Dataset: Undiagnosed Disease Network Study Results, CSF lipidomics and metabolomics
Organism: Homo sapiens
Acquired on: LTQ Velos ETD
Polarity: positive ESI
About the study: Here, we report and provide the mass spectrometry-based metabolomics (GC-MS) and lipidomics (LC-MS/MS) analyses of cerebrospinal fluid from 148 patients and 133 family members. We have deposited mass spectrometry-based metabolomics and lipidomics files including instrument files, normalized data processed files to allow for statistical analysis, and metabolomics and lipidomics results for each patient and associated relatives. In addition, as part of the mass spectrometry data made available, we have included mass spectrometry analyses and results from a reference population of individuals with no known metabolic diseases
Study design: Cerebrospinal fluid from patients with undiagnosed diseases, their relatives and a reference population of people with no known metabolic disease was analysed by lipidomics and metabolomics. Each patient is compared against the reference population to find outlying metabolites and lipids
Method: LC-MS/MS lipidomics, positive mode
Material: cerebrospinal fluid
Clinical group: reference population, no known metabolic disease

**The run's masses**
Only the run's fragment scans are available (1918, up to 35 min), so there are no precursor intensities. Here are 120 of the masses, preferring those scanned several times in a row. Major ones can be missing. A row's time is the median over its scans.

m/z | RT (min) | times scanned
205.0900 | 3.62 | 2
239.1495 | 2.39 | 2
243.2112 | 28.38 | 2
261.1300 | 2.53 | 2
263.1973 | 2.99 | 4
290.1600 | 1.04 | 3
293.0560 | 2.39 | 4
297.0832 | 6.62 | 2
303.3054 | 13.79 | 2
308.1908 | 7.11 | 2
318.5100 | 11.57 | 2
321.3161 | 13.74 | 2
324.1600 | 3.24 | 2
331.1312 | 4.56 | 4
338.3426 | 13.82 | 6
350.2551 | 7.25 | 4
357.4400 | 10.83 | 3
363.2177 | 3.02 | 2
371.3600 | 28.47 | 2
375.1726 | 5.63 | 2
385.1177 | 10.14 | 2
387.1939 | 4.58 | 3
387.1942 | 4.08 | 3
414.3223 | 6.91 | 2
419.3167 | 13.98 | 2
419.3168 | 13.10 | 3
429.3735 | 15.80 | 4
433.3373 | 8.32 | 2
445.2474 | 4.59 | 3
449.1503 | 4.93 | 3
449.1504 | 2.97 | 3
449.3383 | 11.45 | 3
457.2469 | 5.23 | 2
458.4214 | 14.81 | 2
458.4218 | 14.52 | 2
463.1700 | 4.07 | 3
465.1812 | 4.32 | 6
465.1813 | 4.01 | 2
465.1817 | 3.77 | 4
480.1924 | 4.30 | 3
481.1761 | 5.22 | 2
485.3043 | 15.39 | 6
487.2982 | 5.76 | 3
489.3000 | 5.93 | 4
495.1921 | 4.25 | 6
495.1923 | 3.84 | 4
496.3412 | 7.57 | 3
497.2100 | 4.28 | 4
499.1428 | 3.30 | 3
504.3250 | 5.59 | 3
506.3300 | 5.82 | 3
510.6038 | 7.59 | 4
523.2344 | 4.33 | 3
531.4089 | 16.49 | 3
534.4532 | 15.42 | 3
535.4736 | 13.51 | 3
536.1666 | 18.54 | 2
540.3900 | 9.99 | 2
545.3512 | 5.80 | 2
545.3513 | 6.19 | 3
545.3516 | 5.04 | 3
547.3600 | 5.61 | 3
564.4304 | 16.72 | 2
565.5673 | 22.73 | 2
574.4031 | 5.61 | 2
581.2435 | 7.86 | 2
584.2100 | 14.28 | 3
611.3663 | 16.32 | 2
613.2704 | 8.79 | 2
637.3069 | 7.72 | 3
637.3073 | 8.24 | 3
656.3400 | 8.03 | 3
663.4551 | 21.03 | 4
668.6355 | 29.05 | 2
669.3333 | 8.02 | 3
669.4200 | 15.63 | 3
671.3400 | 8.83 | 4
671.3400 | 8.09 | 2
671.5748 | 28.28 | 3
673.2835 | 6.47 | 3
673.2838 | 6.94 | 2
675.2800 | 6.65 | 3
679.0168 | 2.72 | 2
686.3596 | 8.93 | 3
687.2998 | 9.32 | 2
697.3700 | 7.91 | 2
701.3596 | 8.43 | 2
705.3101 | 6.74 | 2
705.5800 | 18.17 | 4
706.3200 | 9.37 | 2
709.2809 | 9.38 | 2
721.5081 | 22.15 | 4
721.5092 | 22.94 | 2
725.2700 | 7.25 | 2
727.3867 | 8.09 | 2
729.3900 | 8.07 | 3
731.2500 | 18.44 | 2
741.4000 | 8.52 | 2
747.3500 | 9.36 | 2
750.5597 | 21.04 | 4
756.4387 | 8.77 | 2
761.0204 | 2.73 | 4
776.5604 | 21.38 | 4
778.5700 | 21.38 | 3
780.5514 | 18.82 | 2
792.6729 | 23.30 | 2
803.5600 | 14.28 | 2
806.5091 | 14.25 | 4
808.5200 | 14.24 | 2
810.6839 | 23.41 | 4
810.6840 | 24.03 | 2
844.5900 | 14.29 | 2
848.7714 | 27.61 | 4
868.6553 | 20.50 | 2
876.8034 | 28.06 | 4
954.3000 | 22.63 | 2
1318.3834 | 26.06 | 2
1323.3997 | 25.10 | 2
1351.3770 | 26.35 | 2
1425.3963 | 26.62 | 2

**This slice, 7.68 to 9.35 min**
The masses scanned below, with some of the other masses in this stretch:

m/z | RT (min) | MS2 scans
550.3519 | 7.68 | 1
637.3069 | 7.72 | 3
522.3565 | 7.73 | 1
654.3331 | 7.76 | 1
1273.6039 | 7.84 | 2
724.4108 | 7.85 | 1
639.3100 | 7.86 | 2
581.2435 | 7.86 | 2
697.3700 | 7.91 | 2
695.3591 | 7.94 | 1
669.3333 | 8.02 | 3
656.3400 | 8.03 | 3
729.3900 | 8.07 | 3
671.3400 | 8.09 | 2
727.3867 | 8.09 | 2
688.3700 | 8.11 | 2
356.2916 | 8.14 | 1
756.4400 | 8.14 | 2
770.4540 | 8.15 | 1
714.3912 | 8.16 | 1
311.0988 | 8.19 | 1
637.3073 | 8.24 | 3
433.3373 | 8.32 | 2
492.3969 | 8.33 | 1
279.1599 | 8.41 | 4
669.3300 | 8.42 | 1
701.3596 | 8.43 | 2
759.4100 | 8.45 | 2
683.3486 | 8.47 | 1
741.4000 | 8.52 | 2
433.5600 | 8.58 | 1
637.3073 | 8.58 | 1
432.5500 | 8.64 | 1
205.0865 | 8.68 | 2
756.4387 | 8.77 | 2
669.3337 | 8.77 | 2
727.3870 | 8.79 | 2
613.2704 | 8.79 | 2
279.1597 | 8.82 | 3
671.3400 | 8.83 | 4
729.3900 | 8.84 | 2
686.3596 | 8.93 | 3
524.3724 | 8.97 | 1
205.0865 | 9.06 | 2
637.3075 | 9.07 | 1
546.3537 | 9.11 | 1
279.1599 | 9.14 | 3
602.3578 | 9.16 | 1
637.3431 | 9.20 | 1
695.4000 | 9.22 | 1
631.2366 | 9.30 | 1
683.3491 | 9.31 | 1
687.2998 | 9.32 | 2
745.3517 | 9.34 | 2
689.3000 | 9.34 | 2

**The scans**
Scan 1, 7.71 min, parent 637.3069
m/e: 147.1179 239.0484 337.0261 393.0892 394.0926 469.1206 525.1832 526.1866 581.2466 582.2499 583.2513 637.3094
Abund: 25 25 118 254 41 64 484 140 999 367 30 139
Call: Ion formula probably C33H51O8P2+.
Candidates for C33H50O8P2 [M+H]+, with the chance of each:
- CC(C)(C)c1ccc(OP2(=O)OCC3(CO2)COP(=O)(Oc2ccc(C(C)(C)C)cc2C(C)(C)C)OC3)c(C(C)(C)C)c1 0.47
- none of these 0.53
Peaks:
- 393.0892 C15H23O8P2+
- 469.1206 C21H27O8P2+
- 525.1832 C25H35O8P2+
- 581.2466 C29H43O8P2+ loss of C4H8
- 637.3094 C33H51O8P2+ precursor

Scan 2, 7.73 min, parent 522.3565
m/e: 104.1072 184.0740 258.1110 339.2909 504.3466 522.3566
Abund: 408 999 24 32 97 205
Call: Fragments are those of a lysophosphatidylcholine. Mass fits LPC 18:1, C26H52NO7P, as [M+H]+. The chain is known only by its carbons and double bonds.
Peaks:
- 104.1072 C5H14NO+
- 184.0740 C5H15NO4P+
- 504.3466 C26H51NO6P+ loss of H2O
- 522.3566 C26H53NO7P+ precursor

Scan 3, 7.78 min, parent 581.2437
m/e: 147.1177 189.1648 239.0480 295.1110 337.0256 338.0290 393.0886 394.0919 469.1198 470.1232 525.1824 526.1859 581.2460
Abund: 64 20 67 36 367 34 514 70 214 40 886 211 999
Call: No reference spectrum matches. Formula: undetermined. Precursor loses C4H8 to 525.1824. Small ions: 147.1177 C11H15+.

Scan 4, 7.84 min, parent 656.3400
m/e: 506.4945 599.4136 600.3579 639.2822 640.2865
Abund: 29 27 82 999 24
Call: Ion formula probably C33H54NO8P2+. The selected precursor is its M+2 isotope peak.

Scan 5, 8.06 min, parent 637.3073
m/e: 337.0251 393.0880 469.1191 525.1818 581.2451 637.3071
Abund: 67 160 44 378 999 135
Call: Ion formula probably C33H51O8P2+. This ion alone may not settle the call.
Peaks:
- 337.0251 C11H15O8P2+
- 393.0880 C15H23O8P2+
- 469.1191 C21H27O8P2+
- 525.1818 C25H35O8P2+
- 581.2451 C29H43O8P2+ loss of C4H8
- 637.3071 C33H51O8P2+ precursor

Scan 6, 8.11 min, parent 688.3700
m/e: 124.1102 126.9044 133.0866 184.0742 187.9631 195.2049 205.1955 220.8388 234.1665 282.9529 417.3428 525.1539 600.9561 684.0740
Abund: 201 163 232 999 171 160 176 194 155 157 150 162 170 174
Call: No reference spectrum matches. Formula candidates: C32H59NNaO11S+ 0.19. Small ions: 133.0866 C6H13O3+.

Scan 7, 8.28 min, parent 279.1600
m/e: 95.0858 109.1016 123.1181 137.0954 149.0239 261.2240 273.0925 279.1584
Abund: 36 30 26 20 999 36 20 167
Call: [M+H]+ of C16H22O4; a weak lead is Dibutyl phthalate, CCCCOC(=O)c1ccccc1C(=O)OCCCC or something close to it.
Peaks:
- 149.0239 C8H5O3+
- 279.1584 C16H23O4+ precursor

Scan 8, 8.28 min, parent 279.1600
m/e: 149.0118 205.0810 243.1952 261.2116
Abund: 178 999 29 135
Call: Ion formula C16H23O4+; adduct and structure open. A better scan would help confirm this. Much of the strong signal is not assigned to this ion.

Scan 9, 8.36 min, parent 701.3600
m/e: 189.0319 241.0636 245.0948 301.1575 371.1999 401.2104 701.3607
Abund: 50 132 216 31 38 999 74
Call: Ion formula probably C35H59O10P2+.
Peaks:
- 189.0319 C7H10O4P+
- 241.0636 C11H14O4P+
- 245.0948 C11H18O4P+
- 401.2104 C20H34O6P+
- 701.3607 C35H59O10P2+ precursor

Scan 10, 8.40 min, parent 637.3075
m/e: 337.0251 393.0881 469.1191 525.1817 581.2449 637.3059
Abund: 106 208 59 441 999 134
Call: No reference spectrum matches. Formula candidates: C29H49O15+ 0.86. Top candidate: [M+H]+ of C29H48O15. Assuming C29H49O15+: fragment formulas: 581.2449 C25H41O15+, 525.1817 C21H33O15+, 469.1191 C17H25O15+, 393.0881 C11H21O15+. Precursor loses C4H8 to 581.2449.

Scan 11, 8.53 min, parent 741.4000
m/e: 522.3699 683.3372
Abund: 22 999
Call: Ion formula probably C41H53N6O7+. This ion alone may not settle the call.

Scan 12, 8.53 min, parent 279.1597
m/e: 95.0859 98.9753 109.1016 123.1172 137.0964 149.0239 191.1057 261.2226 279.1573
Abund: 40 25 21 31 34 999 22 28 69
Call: [M+H]+ of C16H22O4; a weak lead is Dibutyl phthalate, CCCCOC(=O)c1ccccc1C(=O)OCCCC or something close to it.
Peaks:
- 95.0859 C7H11+
- 149.0239 C8H5O3+
- 279.1573 C16H23O4+ precursor

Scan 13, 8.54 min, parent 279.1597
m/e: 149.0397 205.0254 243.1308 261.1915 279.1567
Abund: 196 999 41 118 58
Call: Ion formula C16H23O4+; adduct and structure open. A better scan would help confirm this. Much of the strong signal is not assigned to this ion.

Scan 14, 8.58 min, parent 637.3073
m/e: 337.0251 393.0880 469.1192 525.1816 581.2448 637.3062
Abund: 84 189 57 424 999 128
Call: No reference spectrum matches. Formula candidates: C29H49O15+ 0.77. Top candidate: [M+H]+ of C29H48O15. Assuming C29H49O15+: assigned ions: 581.2448 C25H41O15+, 525.1816 C21H33O15+, 469.1192 C17H25O15+, 393.0880 C11H21O15+. Precursor loses C4H8 to 581.2448.

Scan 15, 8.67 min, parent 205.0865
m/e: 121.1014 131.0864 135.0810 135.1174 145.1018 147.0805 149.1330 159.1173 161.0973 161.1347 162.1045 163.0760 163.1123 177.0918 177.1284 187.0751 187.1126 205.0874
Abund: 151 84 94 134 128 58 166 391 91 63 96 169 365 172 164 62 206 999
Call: Ion formula probably C12H13O3+. A better scan would help confirm this.

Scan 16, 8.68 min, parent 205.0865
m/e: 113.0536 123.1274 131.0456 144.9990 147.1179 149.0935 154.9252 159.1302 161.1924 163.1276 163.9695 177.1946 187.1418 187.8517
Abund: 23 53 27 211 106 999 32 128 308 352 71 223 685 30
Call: Ion formula probably C12H13O3+. A better scan would help confirm this. Much of the strong signal is not assigned to this ion.

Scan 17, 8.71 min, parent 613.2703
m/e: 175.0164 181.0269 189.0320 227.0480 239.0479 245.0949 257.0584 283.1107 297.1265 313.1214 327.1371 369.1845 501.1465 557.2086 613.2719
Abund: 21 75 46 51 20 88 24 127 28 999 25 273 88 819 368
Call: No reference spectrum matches. Formula candidates: C30H47O9P2+ 0.24. Precursor loses C4H8 to 557.2086.

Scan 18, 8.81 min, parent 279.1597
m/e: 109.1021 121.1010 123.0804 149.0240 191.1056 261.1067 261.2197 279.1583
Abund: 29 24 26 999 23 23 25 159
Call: [M+H]+ of C16H22O4; a weak lead is Dibutyl phthalate, CCCCOC(=O)c1ccccc1C(=O)OCCCC or something close to it.
Peaks:
- 149.0240 C8H5O3+
- 279.1583 C16H23O4+ precursor

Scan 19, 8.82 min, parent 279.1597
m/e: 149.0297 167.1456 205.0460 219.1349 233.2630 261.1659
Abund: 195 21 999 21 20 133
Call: Ion formula C16H23O4+; adduct and structure open. A better scan would help confirm this. Much of the strong signal is not assigned to this ion.

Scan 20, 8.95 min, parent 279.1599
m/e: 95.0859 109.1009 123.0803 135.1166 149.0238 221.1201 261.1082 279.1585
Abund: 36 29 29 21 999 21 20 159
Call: [M+H]+ of C16H22O4; a weak lead is Dibutyl phthalate, CCCCOC(=O)c1ccccc1C(=O)OCCCC or something close to it. Class: Benzene and substituted derivatives.
Peaks:
- 149.0238 C8H5O3+
- 279.1585 C16H23O4+ precursor

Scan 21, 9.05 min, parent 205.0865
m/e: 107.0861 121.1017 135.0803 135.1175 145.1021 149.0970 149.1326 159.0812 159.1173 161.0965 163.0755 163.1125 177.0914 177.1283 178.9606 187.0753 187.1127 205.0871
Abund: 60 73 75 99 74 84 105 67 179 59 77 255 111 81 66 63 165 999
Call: Ion formula probably C12H13O3+.

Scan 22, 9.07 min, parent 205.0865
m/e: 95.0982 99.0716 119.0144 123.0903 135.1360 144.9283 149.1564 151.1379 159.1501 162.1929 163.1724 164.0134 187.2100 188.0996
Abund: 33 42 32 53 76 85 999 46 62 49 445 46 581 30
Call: Ion formula probably C12H13O3+. A better scan would help confirm this. Much of the strong signal is not assigned to this ion.

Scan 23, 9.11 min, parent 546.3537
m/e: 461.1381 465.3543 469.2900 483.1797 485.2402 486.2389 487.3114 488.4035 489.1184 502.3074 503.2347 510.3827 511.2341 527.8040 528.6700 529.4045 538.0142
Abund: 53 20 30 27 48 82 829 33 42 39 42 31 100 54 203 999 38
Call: Ion formula probably C26H54NNaO7P+. This ion alone may not settle the call.

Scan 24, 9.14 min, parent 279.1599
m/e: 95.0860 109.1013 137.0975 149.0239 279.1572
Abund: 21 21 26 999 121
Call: [M+H]+ of C16H22O4; a weak lead is Dibutyl phthalate, CCCCOC(=O)c1ccccc1C(=O)OCCCC or something close to it.
Peaks:
- 149.0239 C8H5O3+
- 279.1572 C16H23O4+ precursor

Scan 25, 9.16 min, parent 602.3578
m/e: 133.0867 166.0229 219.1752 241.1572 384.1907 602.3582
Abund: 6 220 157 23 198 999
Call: Likely Cn1c(=O)n(Cc2cc(C(C)(C)C)c(O)c(C(C)(C)C)c2)c(=O)n(Cc2cc(C(C)(C)C)c(O)c(C(C)(C)C)c2)c1=O (C34H49N3O5, [M+Na]+). Class: Benzene and substituted derivatives.
Candidates for C34H49N3O5 [M+Na]+, with the chance of each:
- Cn1c(=O)n(Cc2cc(C(C)(C)C)c(O)c(C(C)(C)C)c2)c(=O)n(Cc2cc(C(C)(C)C)c(O)c(C(C)(C)C)c2)c1=O 0.77
- none of these 0.23
Peaks:
- 166.0229 C4H5N3NaO3+
- 219.1752 C15H23O+ from *Cc1cc(C(C)(C)C)c(O)c(C(C)(C)C)c1
- 241.1572 C15H22NaO+
- 384.1907 C19H27N3NaO4+
- 602.3582 C34H49N3NaO5+ precursor

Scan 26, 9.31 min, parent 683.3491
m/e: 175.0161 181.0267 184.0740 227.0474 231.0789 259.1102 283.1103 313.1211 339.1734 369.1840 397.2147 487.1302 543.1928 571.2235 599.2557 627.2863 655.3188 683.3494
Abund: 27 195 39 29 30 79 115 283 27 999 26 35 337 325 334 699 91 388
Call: Ion formula probably C35H57O9P2+. This ion alone may not settle the call.
Peaks:
- 181.0267 C5H10O5P+
- 259.1102 C12H20O4P+
- 283.1103 C14H20O4P+
- 313.1211 C15H22O5P+
- 369.1840 C19H30O5P+
- 543.1928 C25H37O9P2+
- 571.2235 C27H41O9P2+
- 599.2557 C29H45O9P2+ loss of C6H12
- 627.2863 C31H49O9P2+ loss of C4H8
- 655.3188 C33H53O9P2+ loss of C2H4
- 683.3494 C35H57O9P2+ precursor

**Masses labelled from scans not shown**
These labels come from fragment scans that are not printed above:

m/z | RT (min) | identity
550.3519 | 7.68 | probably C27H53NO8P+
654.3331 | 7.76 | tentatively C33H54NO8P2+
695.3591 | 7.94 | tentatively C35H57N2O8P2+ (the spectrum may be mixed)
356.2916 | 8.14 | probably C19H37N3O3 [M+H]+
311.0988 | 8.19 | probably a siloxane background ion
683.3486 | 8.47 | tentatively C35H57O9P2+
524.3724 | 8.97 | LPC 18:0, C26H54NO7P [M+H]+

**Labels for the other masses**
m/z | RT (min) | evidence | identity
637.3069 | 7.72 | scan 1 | tentatively C33H51O8P2+
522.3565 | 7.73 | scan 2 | LPC 18:1, C26H52NO7P [M+H]+
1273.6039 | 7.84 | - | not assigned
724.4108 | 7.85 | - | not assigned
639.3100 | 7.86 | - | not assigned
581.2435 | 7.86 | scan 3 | not assigned
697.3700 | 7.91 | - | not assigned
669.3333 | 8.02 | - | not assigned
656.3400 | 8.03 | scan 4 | perhaps an isotope peak of C33H54NO8P2+
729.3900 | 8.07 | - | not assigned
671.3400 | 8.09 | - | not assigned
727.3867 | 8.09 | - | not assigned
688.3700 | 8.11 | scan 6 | not assigned
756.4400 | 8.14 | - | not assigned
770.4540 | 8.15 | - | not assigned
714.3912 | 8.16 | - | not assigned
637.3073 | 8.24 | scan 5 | tentatively C33H51O8P2+
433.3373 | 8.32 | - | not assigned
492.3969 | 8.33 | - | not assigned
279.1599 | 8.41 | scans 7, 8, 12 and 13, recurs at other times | tentatively Dibutyl phthalate or an isomer, C16H22O4 [M+H]+, usually a lab contaminant (perhaps background, or a peak's tail)
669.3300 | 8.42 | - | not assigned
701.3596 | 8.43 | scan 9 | tentatively C35H59O10P2+
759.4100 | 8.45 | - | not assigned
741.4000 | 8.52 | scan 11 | tentatively C41H53N6O7+
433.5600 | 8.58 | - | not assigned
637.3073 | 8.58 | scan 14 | not assigned
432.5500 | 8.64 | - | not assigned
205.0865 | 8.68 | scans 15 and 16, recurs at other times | tentatively C12H13O3+ (perhaps background, or a peak's tail)
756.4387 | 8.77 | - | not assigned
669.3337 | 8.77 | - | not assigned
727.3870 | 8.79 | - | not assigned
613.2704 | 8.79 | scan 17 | not assigned
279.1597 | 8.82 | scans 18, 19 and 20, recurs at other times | tentatively Dibutyl phthalate or an isomer, C16H22O4 [M+H]+, usually a lab contaminant (perhaps background, or a peak's tail)
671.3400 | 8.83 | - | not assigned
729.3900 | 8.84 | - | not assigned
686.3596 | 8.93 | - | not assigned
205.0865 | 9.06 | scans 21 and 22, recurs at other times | tentatively C12H13O3+ (perhaps background, or a peak's tail)
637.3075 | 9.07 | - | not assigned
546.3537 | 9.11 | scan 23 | tentatively C26H54NNaO7P+
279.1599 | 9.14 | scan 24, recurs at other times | tentatively Dibutyl phthalate or an isomer, C16H22O4 [M+H]+, usually a lab contaminant (perhaps background, or a peak's tail)
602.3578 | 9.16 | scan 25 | likely Cn1c(=O)n(Cc2cc(C(C)(C)C)c(O)c(C(C)(C)C)c2)c(=O)n(Cc2cc(C(C)(C)C)c(O)c(C(C)(C)C)c2)c1=O, C34H49N3O5 [M+Na]+, usually a lab contaminant
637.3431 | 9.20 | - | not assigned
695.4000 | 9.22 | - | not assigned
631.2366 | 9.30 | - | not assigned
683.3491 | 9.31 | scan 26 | tentatively C35H57O9P2+
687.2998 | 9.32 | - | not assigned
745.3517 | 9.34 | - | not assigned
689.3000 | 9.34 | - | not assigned